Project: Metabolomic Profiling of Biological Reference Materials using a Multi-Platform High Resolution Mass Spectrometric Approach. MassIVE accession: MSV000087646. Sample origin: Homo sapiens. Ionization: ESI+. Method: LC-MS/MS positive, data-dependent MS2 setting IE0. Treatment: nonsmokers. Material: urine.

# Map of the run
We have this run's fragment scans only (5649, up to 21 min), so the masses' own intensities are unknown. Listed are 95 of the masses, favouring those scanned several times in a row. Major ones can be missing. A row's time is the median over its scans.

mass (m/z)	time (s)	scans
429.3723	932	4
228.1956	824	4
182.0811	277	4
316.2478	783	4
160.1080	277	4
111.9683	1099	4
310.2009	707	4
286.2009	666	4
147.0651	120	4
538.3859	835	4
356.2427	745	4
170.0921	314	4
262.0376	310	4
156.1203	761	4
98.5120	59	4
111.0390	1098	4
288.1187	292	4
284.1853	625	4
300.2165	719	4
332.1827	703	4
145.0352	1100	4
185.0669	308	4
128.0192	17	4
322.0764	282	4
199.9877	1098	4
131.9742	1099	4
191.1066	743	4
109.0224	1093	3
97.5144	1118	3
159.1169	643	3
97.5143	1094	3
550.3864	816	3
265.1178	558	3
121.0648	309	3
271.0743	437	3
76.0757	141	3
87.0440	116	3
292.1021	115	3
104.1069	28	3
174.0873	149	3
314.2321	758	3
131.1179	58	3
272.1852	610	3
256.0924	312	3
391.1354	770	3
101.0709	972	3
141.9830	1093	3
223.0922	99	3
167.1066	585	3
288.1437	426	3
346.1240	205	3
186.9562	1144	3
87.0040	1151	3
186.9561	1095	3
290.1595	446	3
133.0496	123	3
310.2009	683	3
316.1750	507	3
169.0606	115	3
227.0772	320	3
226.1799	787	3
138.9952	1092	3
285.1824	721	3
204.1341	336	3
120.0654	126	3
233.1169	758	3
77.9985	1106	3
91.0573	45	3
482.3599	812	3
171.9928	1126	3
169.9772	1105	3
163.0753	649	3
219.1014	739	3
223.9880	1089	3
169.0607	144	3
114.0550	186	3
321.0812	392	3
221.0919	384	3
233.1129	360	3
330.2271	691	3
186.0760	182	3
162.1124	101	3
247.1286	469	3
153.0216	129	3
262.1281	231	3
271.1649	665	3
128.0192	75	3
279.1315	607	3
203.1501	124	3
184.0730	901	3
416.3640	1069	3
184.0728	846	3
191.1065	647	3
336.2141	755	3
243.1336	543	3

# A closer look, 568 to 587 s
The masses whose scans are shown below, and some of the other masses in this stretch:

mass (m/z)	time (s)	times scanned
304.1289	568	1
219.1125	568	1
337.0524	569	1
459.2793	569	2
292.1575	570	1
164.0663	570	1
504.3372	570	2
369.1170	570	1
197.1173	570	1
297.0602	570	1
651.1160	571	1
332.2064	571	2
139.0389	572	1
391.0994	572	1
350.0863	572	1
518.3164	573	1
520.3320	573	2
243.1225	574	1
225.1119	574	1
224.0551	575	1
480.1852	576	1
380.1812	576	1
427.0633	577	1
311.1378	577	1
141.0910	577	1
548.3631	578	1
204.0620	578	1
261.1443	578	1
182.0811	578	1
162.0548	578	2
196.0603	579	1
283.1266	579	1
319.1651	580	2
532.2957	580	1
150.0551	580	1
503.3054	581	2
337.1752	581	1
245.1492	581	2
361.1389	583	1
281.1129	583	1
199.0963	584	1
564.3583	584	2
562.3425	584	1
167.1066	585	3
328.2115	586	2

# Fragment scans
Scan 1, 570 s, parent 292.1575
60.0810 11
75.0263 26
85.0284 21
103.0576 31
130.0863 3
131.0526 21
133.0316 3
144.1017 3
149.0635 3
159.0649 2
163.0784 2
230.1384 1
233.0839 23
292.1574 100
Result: Ion formula probably C13H26NO4S+. Confidence 0.76.
Assigned peaks:
  292.1574: C13H26NO4S+ (precursor)
  233.0839: C10H17O4S+ (loss of C3H9N)
  230.1384: C11H20NO4+ (loss of C2H6S)
  163.0784: C7H15O2S+
  159.0649: C7H11O4+
  149.0635: C6H13O2S+
  144.1017: C7H14NO2+
  133.0316: C5H9O2S+
  131.0526: C6H11OS+
  130.0863: C6H12NO2+
  103.0576: C5H11S+
  85.0284: C4H5O2+
  75.0263: C3H7S+
  60.0810: C3H10N+

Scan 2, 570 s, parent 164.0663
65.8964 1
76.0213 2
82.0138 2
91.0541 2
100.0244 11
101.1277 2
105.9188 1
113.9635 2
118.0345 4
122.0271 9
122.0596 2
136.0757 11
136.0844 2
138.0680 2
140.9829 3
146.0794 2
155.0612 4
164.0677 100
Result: Low-mass fragments fit 91.0541 C7H7+. Often a marker: 91.0541 (benzyl or tropylium); isomers are possible.

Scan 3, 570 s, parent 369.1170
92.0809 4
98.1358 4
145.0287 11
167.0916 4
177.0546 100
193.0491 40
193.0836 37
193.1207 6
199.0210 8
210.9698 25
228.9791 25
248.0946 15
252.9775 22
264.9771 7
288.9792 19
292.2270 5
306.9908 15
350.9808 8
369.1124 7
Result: [M+H]+ of C17H20O9; a weak lead is 3-O-Feruloylquinic acid, COc1cc(C=CC(=O)OC2CC(O)(C(=O)O)CC(O)C2O)ccc1O or something close to it.

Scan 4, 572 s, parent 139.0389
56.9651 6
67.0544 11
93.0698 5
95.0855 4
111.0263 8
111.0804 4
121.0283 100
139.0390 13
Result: C7H7O3+; most likely C7H6O3 as [M+H]+. No structure assigned. Confidence 0.73.
Possible structures for C7H6O3 [M+H]+ (probability):
  3-(furan-2-yl)prop-2-enoic acid, O=C(O)C=Cc1ccco1 6%
  5-(2-oxopropylidene)furan-2-one, CC(=O)C=C1C=CC(=O)O1 5%
  not listed 89%
Assigned peaks:
  139.0390: C7H7O3+ (precursor)
  121.0283: C7H5O2+ (loss of H2O)
  67.0544: C5H7+ (loss of C2O3)

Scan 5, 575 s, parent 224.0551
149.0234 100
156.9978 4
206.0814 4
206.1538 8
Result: Ion formula probably C10H10NO5+. Confidence 0.55.
Assigned peaks:
  149.0234: C8H5O3+ (loss of C2H5NO2)

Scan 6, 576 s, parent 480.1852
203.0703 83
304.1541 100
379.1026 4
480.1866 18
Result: Losses from the precursor: C6H8O6 to 304.1541.

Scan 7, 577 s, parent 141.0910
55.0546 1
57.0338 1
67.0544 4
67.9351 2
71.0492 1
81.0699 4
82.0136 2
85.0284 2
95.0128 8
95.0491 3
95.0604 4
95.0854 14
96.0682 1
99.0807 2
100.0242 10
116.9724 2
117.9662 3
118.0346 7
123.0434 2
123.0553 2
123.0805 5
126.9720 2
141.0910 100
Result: Ion formula C8H13O2+; adduct and structure open. A better scan would help confirm this.

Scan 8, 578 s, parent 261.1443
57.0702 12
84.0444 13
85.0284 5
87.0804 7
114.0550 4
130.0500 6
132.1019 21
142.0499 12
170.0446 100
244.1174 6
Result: Ion formula C11H21N2O5+; adduct and structure open. Some main peaks are unassigned, so the spectrum may be mixed.

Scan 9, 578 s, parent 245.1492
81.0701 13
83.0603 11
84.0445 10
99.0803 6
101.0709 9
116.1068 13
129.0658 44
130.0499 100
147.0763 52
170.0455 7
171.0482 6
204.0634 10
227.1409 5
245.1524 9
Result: C11H20N2O4, [M+H]+, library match (level 2). SMILES CCCCCC(=O)NC(CCC(N)=O)C(=O)O.
Assigned peaks:
  245.1524: C11H21N2O4+ (precursor)
  147.0763: C5H11N2O3+ (loss of C6H10O)
  130.0499: C5H8NO3+
  129.0658: C5H9N2O2+
  116.1068: C6H14NO+
  101.0709: C4H9N2O+
  99.0803: C6H11O+
  84.0445: C4H6NO+
  83.0603: C4H7N2+

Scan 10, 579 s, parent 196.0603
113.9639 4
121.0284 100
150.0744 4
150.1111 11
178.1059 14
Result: Ion formula C9H10NO4+; adduct and structure open. Confidence 1.00.
Assigned peaks:
  121.0284: C7H5O2+ (loss of C2H5NO2)

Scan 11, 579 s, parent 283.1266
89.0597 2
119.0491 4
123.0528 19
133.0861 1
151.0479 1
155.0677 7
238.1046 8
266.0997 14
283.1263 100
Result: C11H20N2NaO5+; most likely C11H20N2O5 as [M+Na]+. No structure assigned. Confidence 0.97. Likely class: Carboxylic acids and derivatives.
Possible structures for C11H20N2O5 [M+Na]+ (probability):
  NC(=O)CCC(NC(=O)CCCCCO)C(=O)O (in silico) 9%
  5-amino-2-[(2-butoxyacetyl)amino]-5-oxopentanoic acid, CCCCOCC(=O)NC(CCC(N)=O)C(=O)O 4%
  not listed 87%
Assigned peaks:
  283.1263: C11H20N2NaO5+ (precursor)
  266.0997: C11H17NNaO5+ (loss of NH3)
  238.1046: C10H17NNaO4+ (loss of CH3NO)
  155.0677: C6H12NaO3+
  151.0479: C5H8N2NaO2+
  133.0861: C6H13O3+
  123.0528: C4H8N2NaO+
  119.0491: C8H7O+
  89.0597: C4H9O2+

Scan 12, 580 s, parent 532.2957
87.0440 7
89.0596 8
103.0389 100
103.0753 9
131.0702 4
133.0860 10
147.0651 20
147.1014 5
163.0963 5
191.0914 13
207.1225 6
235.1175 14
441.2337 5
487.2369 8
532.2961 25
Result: C22H46NO13+; most likely C22H42O13 as [M+NH4]+. No structure assigned. Confidence 0.97. Likely class: Carboxylic acids and derivatives.
Possible structures for C22H42O13 [M+NH4]+ (probability):
  COC(=O)CCOCCOCCOCCOCCOCCOCCOCCOCCOCC(=O)O 21%
  O=CCOCCOCCOCCOCCOCCOCCOCCOCCOCCOCC(=O)O 18%
  COC(=O)COCCOCCOCCOCCOCCOCCOCCOCCOCC(=O)OC 6%
  CC(=O)OCCOCCOCCOCCOCCOCCOCCOCCOCCOCC(=O)O 6%
  not listed 49%
Assigned peaks:
  532.2961: C22H46NO13+ (precursor)
  487.2369: C20H39O13+ (loss of C2H7N)
  441.2337: C19H37O11+ (loss of C3H9NO2)
  235.1175: C10H19O6+
  207.1225: C9H19O5+
  191.0914: C8H15O5+
  163.0963: C7H15O4+
  147.1014: C7H15O3+
  147.0651: C6H11O4+
  133.0860: C6H13O3+
  131.0702: C6H11O3+
  103.0753: C5H11O2+
  103.0389: C4H7O3+
  89.0596: C4H9O2+
  87.0440: C4H7O2+

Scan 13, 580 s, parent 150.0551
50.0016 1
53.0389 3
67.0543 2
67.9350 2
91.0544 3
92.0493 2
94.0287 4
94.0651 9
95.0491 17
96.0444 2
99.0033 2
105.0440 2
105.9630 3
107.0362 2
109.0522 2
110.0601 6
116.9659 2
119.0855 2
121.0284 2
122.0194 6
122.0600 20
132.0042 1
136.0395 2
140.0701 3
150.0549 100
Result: Ion formula C8H8NO2+; adduct and structure open. Confidence 1.00. Likely class: Benzene and substituted derivatives.
Assigned peaks:
  150.0549: C8H8NO2+ (precursor)
  136.0395: C7H6NO2+ (loss of CH2)
  122.0600: C7H8NO+ (loss of CO)
  121.0284: C7H5O2+ (loss of CH3N)
  96.0444: C5H6NO+ (loss of C3H2O)
  95.0491: C6H7O+ (loss of C2HNO)
  94.0651: C6H8N+ (loss of C2O2)
  94.0287: C5H4NO+ (loss of C3H4O)
  92.0493: C6H6N+ (loss of C2H2O2)
  91.0544: C7H7+ (loss of CHNO2)
  67.0543: C5H7+ (loss of C3HNO2)
  53.0389: C4H5+ (loss of C4H3NO2)
  50.0016: C3N+

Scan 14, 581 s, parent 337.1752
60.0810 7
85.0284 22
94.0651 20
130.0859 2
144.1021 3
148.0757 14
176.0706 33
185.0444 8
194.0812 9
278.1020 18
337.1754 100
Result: C17H25N2O5+; most likely C17H24N2O5 as [M+H]+. No structure assigned. Confidence 0.90.
Possible structures for C17H24N2O5 [M+H]+ (probability):
  C[N+](C)(C)CC(CC(=O)[O-])OC(=O)CCC(=O)Nc1ccccc1 (in silico) 22%
  not listed 78%
Assigned peaks:
  337.1754: C17H25N2O5+ (precursor)
  278.1020: C14H16NO5+ (loss of C3H9N)
  194.0812: C10H12NO3+
  185.0444: C8H9O5+
  176.0706: C10H10NO2+
  148.0757: C9H10NO+
  144.1021: C7H14NO2+
  130.0859: C6H12NO2+
  94.0651: C6H8N+
  85.0284: C4H5O2+
  60.0810: C3H10N+

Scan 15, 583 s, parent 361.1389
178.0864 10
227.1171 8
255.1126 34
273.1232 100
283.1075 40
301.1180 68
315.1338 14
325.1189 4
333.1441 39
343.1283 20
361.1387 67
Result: C18H21N2O6+; most likely C18H20N2O6 as [M+H]+. No structure assigned. Confidence 0.96.
Possible structures for C18H20N2O6 [M+H]+ (probability):
  CC1=C(CCC(=O)O)C(=Cc2[nH]c(C=O)c(C)c2CCC(=O)O)NC1=O (in silico) 9%
  Cc1c(-c2[nH]c(C=O)c(CCC(=O)O)c2C)[nH]c(C=O)c1CCC(=O)O (in silico) 3%
  Cc1c(C=O)[nH]c(-c2[nH]c(C=O)c(C)c2CCC(=O)O)c1CCC(=O)O (in silico) 3%
  not listed 85%
Assigned peaks:
  361.1387: C18H21N2O6+ (precursor)
  343.1283: C18H19N2O5+ (loss of H2O)
  333.1441: C17H21N2O5+ (loss of CO)
  325.1189: C18H17N2O4+ (loss of 2 H2O)
  315.1338: C17H19N2O4+ (loss of CH2O2)
  301.1180: C16H17N2O4+ (loss of C2H4O2)
  283.1075: C16H15N2O3+ (loss of C2H6O3)
  273.1232: C15H17N2O3+ (loss of C3H4O3)
  255.1126: C15H15N2O2+
  227.1171: C14H15N2O+
  178.0864: C10H12NO2+

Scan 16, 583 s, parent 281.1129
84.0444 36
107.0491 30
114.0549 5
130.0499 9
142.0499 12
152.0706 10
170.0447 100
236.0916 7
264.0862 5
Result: C13H17N2O5+; most likely C13H16N2O5 as [M+H]+. No structure assigned. Confidence 0.97. Likely class: Carboxylic acids and derivatives.
Possible structures for C13H16N2O5 [M+H]+ (probability):
  5-amino-5-oxo-2-[(2-phenoxyacetyl)amino]pentanoic acid, NC(=O)CCC(NC(=O)COc1ccccc1)C(=O)O (in silico) 22%
  not listed 78%
Assigned peaks:
  264.0862: C13H14NO5+ (loss of NH3)
  236.0916: C12H14NO4+ (loss of CH3NO)
  170.0447: C7H8NO4+
  152.0706: C8H10NO2+
  142.0499: C6H8NO3+
  130.0499: C5H8NO3+
  114.0549: C5H8NO2+
  107.0491: C7H7O+
  84.0444: C4H6NO+

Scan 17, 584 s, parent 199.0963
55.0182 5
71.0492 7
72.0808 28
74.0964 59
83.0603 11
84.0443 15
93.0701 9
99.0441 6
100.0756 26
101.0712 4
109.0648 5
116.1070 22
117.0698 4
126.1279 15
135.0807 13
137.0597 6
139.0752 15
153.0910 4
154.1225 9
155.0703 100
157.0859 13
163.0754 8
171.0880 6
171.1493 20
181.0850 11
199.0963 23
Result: Ion formula probably C10H15O4+. A better scan would help confirm this.

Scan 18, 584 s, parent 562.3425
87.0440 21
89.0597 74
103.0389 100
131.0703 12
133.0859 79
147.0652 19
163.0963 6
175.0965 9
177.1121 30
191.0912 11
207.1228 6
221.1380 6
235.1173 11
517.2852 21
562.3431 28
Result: C24H52NO13+; most likely C24H48O13 as [M+NH4]+. No structure assigned. Confidence 0.99. Likely class: Carboxylic acids and derivatives.
Possible structures for C24H48O13 [M+NH4]+ (probability):
  CCOC(=O)COCCOCCOCCOCCOCCOCCOCCOCCOCCOCCO (in silico) 19%
  COC(=O)CCOCCOCCOCCOCCOCCOCCOCCOCCOCCOCCO 3%
  not listed 78%
Assigned peaks:
  562.3431: C24H52NO13+ (precursor)
  517.2852: C22H45O13+ (loss of C2H7N)
  235.1173: C10H19O6+
  221.1380: C10H21O5+
  207.1228: C9H19O5+
  191.0912: C8H15O5+
  177.1121: C8H17O4+
  175.0965: C8H15O4+
  163.0963: C7H15O4+
  147.0652: C6H11O4+
  133.0859: C6H13O3+
  131.0703: C6H11O3+
  103.0389: C4H7O3+
  89.0597: C4H9O2+
  87.0440: C4H7O2+

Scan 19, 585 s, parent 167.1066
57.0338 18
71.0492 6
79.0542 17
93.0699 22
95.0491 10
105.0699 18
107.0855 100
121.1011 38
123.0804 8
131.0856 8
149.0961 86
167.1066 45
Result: Ion formula C10H15O2+; adduct and structure open. May be an in-source fragment. Confidence 1.00.
Assigned peaks:
  167.1066: C10H15O2+ (precursor)
  149.0961: C10H13O+ (loss of H2O)
  131.0856: C10H11+ (loss of 2 H2O)
  123.0804: C8H11O+ (loss of C2H4O)
  121.1011: C9H13+ (loss of CH2O2)
  107.0855: C8H11+ (loss of C2H4O2)
  105.0699: C8H9+ (loss of C2H6O2)
  95.0491: C6H7O+ (loss of C4H8O)
  93.0699: C7H9+ (loss of C3H6O2)
  79.0542: C6H7+ (loss of C4H8O2)
  71.0492: C4H7O+ (loss of C6H8O)
  57.0338: C3H5O+

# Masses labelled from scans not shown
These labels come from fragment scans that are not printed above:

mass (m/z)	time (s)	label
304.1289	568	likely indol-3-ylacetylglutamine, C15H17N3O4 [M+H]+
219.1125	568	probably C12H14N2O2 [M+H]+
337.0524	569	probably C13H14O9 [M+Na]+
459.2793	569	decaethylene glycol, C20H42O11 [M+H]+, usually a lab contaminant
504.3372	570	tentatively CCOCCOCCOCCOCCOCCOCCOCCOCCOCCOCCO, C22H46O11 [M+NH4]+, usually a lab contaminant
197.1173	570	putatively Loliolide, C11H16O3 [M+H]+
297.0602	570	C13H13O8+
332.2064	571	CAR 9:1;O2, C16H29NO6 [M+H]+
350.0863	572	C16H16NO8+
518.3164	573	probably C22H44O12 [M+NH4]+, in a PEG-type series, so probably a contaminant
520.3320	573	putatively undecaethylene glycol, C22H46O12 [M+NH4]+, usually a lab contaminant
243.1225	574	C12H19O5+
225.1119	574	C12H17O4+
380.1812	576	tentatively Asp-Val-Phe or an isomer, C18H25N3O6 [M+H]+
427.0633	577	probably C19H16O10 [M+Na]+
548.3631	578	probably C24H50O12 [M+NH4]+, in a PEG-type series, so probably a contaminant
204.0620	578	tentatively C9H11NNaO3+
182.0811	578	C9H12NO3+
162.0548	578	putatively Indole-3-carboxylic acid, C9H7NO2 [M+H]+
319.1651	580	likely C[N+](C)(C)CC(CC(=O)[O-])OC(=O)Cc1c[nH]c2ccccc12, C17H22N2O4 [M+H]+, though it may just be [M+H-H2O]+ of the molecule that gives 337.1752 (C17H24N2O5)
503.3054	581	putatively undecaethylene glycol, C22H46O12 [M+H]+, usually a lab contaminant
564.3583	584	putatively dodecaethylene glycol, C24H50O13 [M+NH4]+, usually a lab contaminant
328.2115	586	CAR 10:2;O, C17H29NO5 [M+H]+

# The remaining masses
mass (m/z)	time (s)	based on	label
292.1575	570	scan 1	tentatively C13H26NO4S+
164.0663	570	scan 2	not assigned
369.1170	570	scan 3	tentatively 3-O-Feruloylquinic acid or an isomer, C17H20O9 [M+H]+
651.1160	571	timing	probably [2M+Na]+ of the molecule that gives 337.0524 (C13H14O9)
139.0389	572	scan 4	probably C7H6O3 [M+H]+
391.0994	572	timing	probably [M+Na]+ of the molecule that gives 369.1170 (tentatively 3-O-Feruloylquinic acid or an isomer)
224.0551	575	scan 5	tentatively C10H10NO5+
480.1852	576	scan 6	not assigned
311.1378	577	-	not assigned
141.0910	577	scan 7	probably C8H13O2+
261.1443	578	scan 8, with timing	probably [M+H]+ of the molecule that gives 283.1266 (C11H20N2O5)
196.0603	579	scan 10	C9H10NO4+
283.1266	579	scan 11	probably C11H20N2O5 [M+Na]+
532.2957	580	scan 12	probably C22H42O13 [M+NH4]+
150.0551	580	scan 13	C8H8NO2+
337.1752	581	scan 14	probably C17H24N2O5 [M+H]+
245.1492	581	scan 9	putatively CCCCCC(=O)NC(CCC(N)=O)C(=O)O, C11H20N2O4 [M+H]+
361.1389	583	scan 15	probably C18H20N2O6 [M+H]+
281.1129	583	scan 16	probably C13H16N2O5 [M+H]+
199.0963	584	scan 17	tentatively C10H15O4+
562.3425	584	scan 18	probably C24H48O13 [M+NH4]+, in a PEG-type series, so probably a contaminant
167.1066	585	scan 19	C10H15O2+

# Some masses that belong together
- At 569 s, 2 masses probably come from one molecule, C13H14O9: 337.0524 [M+Na]+ and 651.1160 [2M+Na]+.
- At 570 s, 2 masses probably come from one molecule, tentatively 3-O-Feruloylquinic acid or an isomer (C17H20O9): 369.1170 [M+H]+ and 391.0994 [M+Na]+.
- At 579 s, 2 masses probably come from one molecule, C11H20N2O5: 283.1266 [M+Na]+ and 261.1443 [M+H]+.